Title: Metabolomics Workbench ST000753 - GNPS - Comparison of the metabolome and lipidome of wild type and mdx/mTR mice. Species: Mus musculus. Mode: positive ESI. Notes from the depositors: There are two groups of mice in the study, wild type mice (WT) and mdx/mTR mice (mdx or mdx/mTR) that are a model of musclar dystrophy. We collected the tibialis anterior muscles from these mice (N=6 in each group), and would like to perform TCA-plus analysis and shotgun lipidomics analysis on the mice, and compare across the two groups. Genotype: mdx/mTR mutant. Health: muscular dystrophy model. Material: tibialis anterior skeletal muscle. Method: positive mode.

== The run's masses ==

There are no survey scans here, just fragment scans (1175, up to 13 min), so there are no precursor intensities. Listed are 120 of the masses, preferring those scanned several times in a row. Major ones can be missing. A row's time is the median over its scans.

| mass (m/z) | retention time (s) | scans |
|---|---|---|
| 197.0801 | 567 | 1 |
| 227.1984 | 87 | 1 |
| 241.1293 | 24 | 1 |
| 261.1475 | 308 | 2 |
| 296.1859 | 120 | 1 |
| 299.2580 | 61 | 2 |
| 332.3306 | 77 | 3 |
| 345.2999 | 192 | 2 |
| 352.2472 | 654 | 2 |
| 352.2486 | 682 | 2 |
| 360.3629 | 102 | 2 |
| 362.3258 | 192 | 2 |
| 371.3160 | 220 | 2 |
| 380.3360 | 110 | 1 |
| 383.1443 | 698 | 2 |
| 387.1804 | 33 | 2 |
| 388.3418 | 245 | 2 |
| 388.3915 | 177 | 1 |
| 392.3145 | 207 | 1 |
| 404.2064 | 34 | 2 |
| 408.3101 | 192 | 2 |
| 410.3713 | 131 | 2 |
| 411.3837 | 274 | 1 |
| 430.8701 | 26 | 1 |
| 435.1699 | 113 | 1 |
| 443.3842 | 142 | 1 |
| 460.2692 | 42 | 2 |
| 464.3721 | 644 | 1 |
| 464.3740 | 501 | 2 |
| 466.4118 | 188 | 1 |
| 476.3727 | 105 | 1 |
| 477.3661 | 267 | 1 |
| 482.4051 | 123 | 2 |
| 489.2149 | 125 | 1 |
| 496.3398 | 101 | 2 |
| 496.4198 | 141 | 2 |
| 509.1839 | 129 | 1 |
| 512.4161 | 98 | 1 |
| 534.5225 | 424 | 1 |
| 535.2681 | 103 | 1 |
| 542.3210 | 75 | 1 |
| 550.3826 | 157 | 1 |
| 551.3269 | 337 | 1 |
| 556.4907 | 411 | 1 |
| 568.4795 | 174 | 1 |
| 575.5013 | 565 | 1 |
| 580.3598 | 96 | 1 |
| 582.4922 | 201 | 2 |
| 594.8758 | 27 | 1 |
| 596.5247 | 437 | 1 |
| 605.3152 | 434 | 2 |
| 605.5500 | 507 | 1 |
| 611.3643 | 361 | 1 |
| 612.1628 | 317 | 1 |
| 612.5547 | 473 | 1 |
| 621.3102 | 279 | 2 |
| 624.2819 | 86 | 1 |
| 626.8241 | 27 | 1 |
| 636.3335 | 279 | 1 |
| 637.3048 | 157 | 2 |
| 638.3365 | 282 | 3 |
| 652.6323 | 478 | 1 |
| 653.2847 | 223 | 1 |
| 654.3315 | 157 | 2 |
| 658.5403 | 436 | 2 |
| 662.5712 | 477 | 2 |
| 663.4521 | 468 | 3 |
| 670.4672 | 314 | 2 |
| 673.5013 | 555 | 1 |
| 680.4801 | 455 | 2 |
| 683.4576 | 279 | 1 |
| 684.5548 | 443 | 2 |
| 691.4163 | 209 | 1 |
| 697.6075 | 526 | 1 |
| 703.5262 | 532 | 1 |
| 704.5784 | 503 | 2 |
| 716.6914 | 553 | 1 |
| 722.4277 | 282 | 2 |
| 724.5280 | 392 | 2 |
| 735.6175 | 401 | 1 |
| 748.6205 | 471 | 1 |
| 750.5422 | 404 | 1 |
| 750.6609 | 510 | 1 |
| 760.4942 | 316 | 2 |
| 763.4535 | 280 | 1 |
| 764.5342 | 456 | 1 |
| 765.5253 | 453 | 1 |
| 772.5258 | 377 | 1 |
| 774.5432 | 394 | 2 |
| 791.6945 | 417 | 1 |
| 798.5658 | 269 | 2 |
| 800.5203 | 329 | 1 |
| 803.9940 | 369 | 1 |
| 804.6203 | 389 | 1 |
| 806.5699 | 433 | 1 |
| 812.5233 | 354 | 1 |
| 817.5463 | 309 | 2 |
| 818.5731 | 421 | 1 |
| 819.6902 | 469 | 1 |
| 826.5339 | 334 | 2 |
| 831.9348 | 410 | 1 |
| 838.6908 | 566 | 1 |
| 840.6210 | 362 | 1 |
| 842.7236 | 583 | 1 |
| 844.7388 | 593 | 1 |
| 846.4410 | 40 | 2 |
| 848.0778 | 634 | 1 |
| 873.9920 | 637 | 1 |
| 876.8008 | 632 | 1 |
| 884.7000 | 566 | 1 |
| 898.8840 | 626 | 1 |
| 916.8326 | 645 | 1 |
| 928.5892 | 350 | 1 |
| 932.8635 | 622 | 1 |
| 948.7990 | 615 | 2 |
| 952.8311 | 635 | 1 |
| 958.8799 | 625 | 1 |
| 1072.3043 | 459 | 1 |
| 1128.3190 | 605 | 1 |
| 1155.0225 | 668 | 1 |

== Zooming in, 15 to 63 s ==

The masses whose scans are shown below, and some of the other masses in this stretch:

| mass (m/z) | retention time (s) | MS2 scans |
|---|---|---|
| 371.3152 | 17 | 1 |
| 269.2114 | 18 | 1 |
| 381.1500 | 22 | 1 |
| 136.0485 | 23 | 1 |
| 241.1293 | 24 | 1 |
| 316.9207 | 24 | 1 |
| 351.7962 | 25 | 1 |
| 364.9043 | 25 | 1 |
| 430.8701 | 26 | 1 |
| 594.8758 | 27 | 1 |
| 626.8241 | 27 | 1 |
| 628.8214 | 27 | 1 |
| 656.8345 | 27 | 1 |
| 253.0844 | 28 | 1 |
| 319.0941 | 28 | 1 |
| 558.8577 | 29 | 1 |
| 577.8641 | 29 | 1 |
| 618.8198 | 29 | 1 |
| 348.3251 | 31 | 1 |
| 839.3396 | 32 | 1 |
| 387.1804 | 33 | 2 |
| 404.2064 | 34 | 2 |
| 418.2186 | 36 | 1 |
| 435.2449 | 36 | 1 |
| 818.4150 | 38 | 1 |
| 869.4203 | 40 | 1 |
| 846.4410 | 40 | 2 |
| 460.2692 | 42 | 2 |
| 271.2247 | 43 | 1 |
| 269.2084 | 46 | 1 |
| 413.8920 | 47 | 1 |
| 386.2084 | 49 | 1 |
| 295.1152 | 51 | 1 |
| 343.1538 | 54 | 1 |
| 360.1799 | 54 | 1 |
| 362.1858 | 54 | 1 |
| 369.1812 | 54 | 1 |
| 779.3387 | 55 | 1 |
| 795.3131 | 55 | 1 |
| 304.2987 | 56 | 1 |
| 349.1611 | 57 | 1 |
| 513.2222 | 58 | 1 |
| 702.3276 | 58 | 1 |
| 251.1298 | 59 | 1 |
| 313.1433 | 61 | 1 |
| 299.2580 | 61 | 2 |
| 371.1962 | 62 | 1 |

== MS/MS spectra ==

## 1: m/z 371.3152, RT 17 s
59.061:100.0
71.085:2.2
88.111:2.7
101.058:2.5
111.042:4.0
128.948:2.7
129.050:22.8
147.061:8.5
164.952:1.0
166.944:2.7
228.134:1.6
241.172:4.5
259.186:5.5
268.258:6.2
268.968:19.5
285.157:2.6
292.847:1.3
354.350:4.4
Tentative composition C22H43O4+. This spectrum alone may not be enough to confirm it.

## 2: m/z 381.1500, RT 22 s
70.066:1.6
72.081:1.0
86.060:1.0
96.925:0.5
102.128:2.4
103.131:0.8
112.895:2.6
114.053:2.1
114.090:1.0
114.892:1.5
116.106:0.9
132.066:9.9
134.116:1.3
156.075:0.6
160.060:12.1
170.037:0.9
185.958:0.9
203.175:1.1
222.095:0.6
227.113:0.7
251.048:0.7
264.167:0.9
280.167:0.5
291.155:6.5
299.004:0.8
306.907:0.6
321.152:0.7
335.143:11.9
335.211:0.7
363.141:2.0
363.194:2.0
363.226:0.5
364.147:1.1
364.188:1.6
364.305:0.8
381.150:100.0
[M+H]+ of C14H24N2O10; best candidate, uncertain: EGTA, O=C(O)CN(CCOCCOCCN(CC(=O)O)CC(=O)O)CC(=O)O. Likely class: Carboxylic acids and derivatives.
Peak assignments: 72.081 = C4H10N+; 86.060 = C4H8NO+; 102.128 = C6H16N+; 132.066 = C5H10NO3+; 134.116 = C6H16NO2+; 160.060 = C6H10NO4+; 203.175 = C10H23N2O2+; 227.113 = C8H19O7+; 291.155 = C12H23N2O6+ (loss of C2H2O4); 335.143 = C13H23N2O8+ (loss of CH2O2); 363.141 = C14H23N2O9+ (loss of H2O); 381.150 = C14H25N2O10+ (precursor)
Candidates for C14H24N2O10 [M+H]+, with the chance of each: EGTA, O=C(O)CN(CCOCCOCCN(CC(=O)O)CC(=O)O)CC(=O)O: 0.61; O=COCN(CCOCCOCCN(CC(=O)O)CC(=O)O)COC=O: 0.06; CCN(CC(=O)O)C(OCCOC(C(=O)O)N(CC)CC(=O)O)C(=O)O: 0.04; CC(OCCN(CC(=O)O)CC(=O)O)OCCN(CC(=O)O)CC(=O)O: 0.04; C=C(OO)N(CCOCCOCCN(CC(=O)O)CC(=O)O)C(=C)OO: 0.03; none of these: 0.22

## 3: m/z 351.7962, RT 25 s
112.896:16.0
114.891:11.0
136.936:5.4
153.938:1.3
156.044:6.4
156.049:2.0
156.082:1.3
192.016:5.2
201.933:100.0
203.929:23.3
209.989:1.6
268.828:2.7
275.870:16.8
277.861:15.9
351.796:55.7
Likely inorganic or metal-containing ion.

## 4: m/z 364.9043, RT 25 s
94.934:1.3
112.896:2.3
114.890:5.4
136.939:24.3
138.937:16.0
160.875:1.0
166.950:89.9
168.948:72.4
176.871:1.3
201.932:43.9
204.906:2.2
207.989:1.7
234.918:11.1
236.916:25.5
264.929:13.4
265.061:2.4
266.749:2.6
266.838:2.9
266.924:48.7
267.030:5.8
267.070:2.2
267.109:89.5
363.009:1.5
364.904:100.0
Likely inorganic or metal-containing ion.

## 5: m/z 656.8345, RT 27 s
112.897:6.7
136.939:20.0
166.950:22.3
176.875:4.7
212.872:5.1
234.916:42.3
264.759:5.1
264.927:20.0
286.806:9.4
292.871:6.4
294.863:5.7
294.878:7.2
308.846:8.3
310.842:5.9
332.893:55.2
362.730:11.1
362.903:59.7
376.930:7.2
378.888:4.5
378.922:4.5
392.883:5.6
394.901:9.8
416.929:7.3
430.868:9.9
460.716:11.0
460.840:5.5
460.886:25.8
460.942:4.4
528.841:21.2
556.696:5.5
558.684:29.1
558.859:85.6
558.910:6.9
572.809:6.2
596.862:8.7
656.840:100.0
Likely inorganic or metal-containing ion.

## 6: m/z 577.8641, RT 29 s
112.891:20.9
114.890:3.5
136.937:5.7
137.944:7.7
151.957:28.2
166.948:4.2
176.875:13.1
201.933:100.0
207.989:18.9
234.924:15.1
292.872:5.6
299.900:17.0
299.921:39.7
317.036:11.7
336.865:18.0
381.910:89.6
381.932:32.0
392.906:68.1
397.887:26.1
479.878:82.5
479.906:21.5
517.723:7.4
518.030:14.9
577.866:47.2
Likely inorganic or metal-containing ion.

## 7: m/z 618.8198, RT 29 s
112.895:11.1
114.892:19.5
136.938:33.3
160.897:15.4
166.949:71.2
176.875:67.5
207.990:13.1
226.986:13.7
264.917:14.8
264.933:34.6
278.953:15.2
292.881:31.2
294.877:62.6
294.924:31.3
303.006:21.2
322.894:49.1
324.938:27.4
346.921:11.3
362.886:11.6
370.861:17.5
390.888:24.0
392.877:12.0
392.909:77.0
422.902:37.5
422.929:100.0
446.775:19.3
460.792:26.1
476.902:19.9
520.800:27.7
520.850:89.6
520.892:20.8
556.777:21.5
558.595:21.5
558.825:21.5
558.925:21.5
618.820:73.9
Likely inorganic or metal-containing ion.

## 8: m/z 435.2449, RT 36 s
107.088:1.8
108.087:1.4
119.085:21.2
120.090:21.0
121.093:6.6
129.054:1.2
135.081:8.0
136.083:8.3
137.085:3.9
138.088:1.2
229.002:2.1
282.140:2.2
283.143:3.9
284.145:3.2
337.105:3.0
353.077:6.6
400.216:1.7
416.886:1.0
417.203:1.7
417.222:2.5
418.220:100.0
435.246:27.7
Low-mass fragments fit 135.081 C9H11O+, 119.085 C9H11+.

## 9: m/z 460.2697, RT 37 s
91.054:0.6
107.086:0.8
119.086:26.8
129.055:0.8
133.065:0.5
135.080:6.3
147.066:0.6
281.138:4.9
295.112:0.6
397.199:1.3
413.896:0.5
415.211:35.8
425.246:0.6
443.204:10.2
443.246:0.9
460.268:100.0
Tentative composition C26H38NO6+.
Peak assignments: 119.086 = C9H11+; 135.080 = C9H11O+; 281.138 = C15H21O5+; 415.211 = C24H31O6+ (loss of C2H7N); 460.268 = C26H38NO6+ (precursor)

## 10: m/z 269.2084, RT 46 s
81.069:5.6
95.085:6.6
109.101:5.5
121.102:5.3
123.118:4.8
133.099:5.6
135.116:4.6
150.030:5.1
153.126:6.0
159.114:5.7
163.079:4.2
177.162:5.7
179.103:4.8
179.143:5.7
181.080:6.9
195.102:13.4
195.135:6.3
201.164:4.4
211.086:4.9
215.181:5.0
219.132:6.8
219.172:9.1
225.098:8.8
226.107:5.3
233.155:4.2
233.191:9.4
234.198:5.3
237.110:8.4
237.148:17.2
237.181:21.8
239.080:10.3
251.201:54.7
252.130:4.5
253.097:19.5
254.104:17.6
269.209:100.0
Precursor loses CH4O to 237.181. Low-mass fragments fit 135.116 C10H15+, 81.069 C6H9+.

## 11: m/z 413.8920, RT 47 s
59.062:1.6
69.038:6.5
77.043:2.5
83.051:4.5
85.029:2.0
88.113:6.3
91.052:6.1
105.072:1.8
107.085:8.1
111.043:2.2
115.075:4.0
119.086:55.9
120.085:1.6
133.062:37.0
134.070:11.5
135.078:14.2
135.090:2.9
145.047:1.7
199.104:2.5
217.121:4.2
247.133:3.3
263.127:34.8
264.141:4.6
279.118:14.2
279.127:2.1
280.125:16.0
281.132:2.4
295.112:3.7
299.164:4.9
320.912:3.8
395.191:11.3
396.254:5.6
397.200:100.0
Low-mass fragments fit 119.086 C9H11+, 107.085 C8H11+.

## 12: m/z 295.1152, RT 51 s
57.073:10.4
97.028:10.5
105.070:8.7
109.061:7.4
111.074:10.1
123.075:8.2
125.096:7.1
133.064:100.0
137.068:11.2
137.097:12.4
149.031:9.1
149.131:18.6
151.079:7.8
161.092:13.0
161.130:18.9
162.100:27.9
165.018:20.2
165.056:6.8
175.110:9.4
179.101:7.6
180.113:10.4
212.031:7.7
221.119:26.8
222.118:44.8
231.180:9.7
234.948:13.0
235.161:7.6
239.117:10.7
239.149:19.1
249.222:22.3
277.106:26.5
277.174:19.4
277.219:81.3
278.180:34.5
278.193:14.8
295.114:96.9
Low-mass fragments fit 137.097 C9H13O+, 125.096 C8H13O+, 105.070 C8H9+.

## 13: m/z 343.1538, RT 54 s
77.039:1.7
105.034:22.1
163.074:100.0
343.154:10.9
[M+H]+ of C20H22O5; best candidate, uncertain: Di(propylene glycol) dibenzoate, CC(COCC(C)OC(=O)c1ccccc1)OC(=O)c1ccccc1. Likely class: Benzene and substituted derivatives.
Peak assignments: 105.034 = C7H5O+; 163.074 = C10H11O2+; 343.154 = C20H23O5+ (precursor)
Candidates for C20H22O5 [M+H]+, with the chance of each: Di(propylene glycol) dibenzoate, CC(COCC(C)OC(=O)c1ccccc1)OC(=O)c1ccccc1: 0.69; 2-(2-benzoyloxypropoxy)propyl benzoate, CC(COC(=O)c1ccccc1)OCC(C)OC(=O)c1ccccc1: 0.09; 3-(3-benzoyloxypropoxy)propyl benzoate, O=C(OCCCOCCCOC(=O)c1ccccc1)c1ccccc1: 0.08; 2-(1-benzoyloxypropan-2-yloxy)propyl benzoate, CC(COC(=O)c1ccccc1)OC(C)COC(=O)c1ccccc1: 0.08; none of these: 0.06

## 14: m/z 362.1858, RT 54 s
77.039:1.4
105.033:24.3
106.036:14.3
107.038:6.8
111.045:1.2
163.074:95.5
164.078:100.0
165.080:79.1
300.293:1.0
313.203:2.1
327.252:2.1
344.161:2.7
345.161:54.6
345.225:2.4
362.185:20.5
Unassigned.

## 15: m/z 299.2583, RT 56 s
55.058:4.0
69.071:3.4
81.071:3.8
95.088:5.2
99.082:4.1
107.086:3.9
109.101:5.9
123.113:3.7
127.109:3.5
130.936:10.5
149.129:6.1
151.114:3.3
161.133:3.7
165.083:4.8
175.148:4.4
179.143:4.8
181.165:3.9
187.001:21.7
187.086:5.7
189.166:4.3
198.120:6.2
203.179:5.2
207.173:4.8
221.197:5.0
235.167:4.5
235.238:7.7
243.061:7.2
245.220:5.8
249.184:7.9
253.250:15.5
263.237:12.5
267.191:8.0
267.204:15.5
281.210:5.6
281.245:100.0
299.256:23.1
Precursor loses 2 H2O to 263.237. Low-mass fragments fit 109.101 C8H13+.

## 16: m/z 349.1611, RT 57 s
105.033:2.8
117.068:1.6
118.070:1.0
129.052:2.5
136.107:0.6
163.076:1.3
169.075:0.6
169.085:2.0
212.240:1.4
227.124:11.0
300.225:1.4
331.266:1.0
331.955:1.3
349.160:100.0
Ranked ion formulas (unconfirmed): C14H25N2O8+ 0.11.

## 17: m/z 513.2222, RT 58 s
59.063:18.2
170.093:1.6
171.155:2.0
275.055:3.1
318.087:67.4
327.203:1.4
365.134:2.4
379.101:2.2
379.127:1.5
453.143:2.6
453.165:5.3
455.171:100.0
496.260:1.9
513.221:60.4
Ranked ion formulas (unconfirmed): C27H33N2O8+ 0.20.

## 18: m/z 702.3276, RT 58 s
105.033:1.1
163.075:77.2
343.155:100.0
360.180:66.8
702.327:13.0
Appears at about the same time as scan 13, and the two masses fit one molecule, C20H22O5, as [M+H]+ there and [2M+NH4]+ here. [2M+NH4]+ of C20H22O5; best candidate, uncertain: Di(propylene glycol) dibenzoate, CC(COCC(C)OC(=O)c1ccccc1)OC(=O)c1ccccc1. Another ion of the same compound would help confirm this.
Peak assignments: 163.075 = C10H11O2+; 343.155 = C20H23O5+; 360.180 = C20H26NO5+; 702.327 = C40H48NO10+ (precursor)

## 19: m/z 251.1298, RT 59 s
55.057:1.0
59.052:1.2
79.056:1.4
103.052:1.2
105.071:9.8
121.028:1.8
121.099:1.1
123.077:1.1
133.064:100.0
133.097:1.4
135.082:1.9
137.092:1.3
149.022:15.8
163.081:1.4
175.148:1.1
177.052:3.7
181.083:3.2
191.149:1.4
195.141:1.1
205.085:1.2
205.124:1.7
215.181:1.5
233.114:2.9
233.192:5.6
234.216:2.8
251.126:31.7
Ranked ion formulas (unconfirmed): C15H15N4+ 0.11.

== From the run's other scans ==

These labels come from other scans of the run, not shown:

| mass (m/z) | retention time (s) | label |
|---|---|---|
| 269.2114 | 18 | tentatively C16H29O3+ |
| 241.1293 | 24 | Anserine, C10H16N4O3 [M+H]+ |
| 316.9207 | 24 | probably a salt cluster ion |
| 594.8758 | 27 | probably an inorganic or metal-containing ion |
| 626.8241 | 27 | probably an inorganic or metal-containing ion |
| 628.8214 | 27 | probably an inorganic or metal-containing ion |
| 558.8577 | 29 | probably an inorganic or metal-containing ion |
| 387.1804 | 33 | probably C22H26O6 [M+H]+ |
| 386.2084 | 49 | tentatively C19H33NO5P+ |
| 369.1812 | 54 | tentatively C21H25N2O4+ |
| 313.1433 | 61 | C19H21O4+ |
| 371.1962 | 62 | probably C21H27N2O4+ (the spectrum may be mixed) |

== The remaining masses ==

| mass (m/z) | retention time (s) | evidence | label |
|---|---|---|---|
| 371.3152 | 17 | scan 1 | tentatively C22H43O4+ |
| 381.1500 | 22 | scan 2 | tentatively EGTA, C14H24N2O10 [M+H]+, usually a lab contaminant |
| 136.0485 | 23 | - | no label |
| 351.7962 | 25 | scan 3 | probably an inorganic or metal-containing ion |
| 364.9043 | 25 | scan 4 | probably an inorganic or metal-containing ion |
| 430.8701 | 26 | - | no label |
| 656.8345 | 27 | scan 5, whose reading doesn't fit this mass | no label |
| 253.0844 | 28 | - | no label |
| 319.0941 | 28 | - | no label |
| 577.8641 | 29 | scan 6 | probably an inorganic or metal-containing ion |
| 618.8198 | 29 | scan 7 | probably an inorganic or metal-containing ion |
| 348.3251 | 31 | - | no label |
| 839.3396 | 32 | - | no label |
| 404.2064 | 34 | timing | probably [M+NH4]+ of the molecule that gives 387.1804 (C22H26O6) |
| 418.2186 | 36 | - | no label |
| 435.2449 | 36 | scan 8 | no label |
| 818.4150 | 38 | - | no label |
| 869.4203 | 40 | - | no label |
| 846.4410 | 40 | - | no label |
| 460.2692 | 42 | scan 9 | tentatively C26H38NO6+ |
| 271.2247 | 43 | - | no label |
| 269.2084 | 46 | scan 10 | no label |
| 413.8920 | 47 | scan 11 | no label |
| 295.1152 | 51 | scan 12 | no label |
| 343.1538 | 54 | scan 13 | tentatively Di(propylene glycol) dibenzoate, C20H22O5 [M+H]+, usually a lab contaminant |
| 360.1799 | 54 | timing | probably [M+NH4]+ of the molecule that gives 343.1538 (tentatively Di(propylene glycol) dibenzoate), usually a lab contaminant |
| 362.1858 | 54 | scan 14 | no label |
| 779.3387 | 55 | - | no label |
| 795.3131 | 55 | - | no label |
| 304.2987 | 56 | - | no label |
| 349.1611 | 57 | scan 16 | no label |
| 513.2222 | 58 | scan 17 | no label |
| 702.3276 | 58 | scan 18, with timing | probably [2M+NH4]+ of the molecule that gives 343.1538 (tentatively Di(propylene glycol) dibenzoate), usually a lab contaminant |
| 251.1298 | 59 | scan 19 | no label |
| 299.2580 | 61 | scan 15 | no label |

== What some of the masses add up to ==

- At 33 s, 2 masses probably come from one molecule, C22H26O6: 387.1804 [M+H]+ and 404.2064 [M+NH4]+.
- At 54 s, 3 masses probably come from one molecule, tentatively Di(propylene glycol) dibenzoate (C20H22O5), usually a lab contaminant: 343.1538 [M+H]+, 360.1799 [M+NH4]+ and 702.3276 [2M+NH4]+.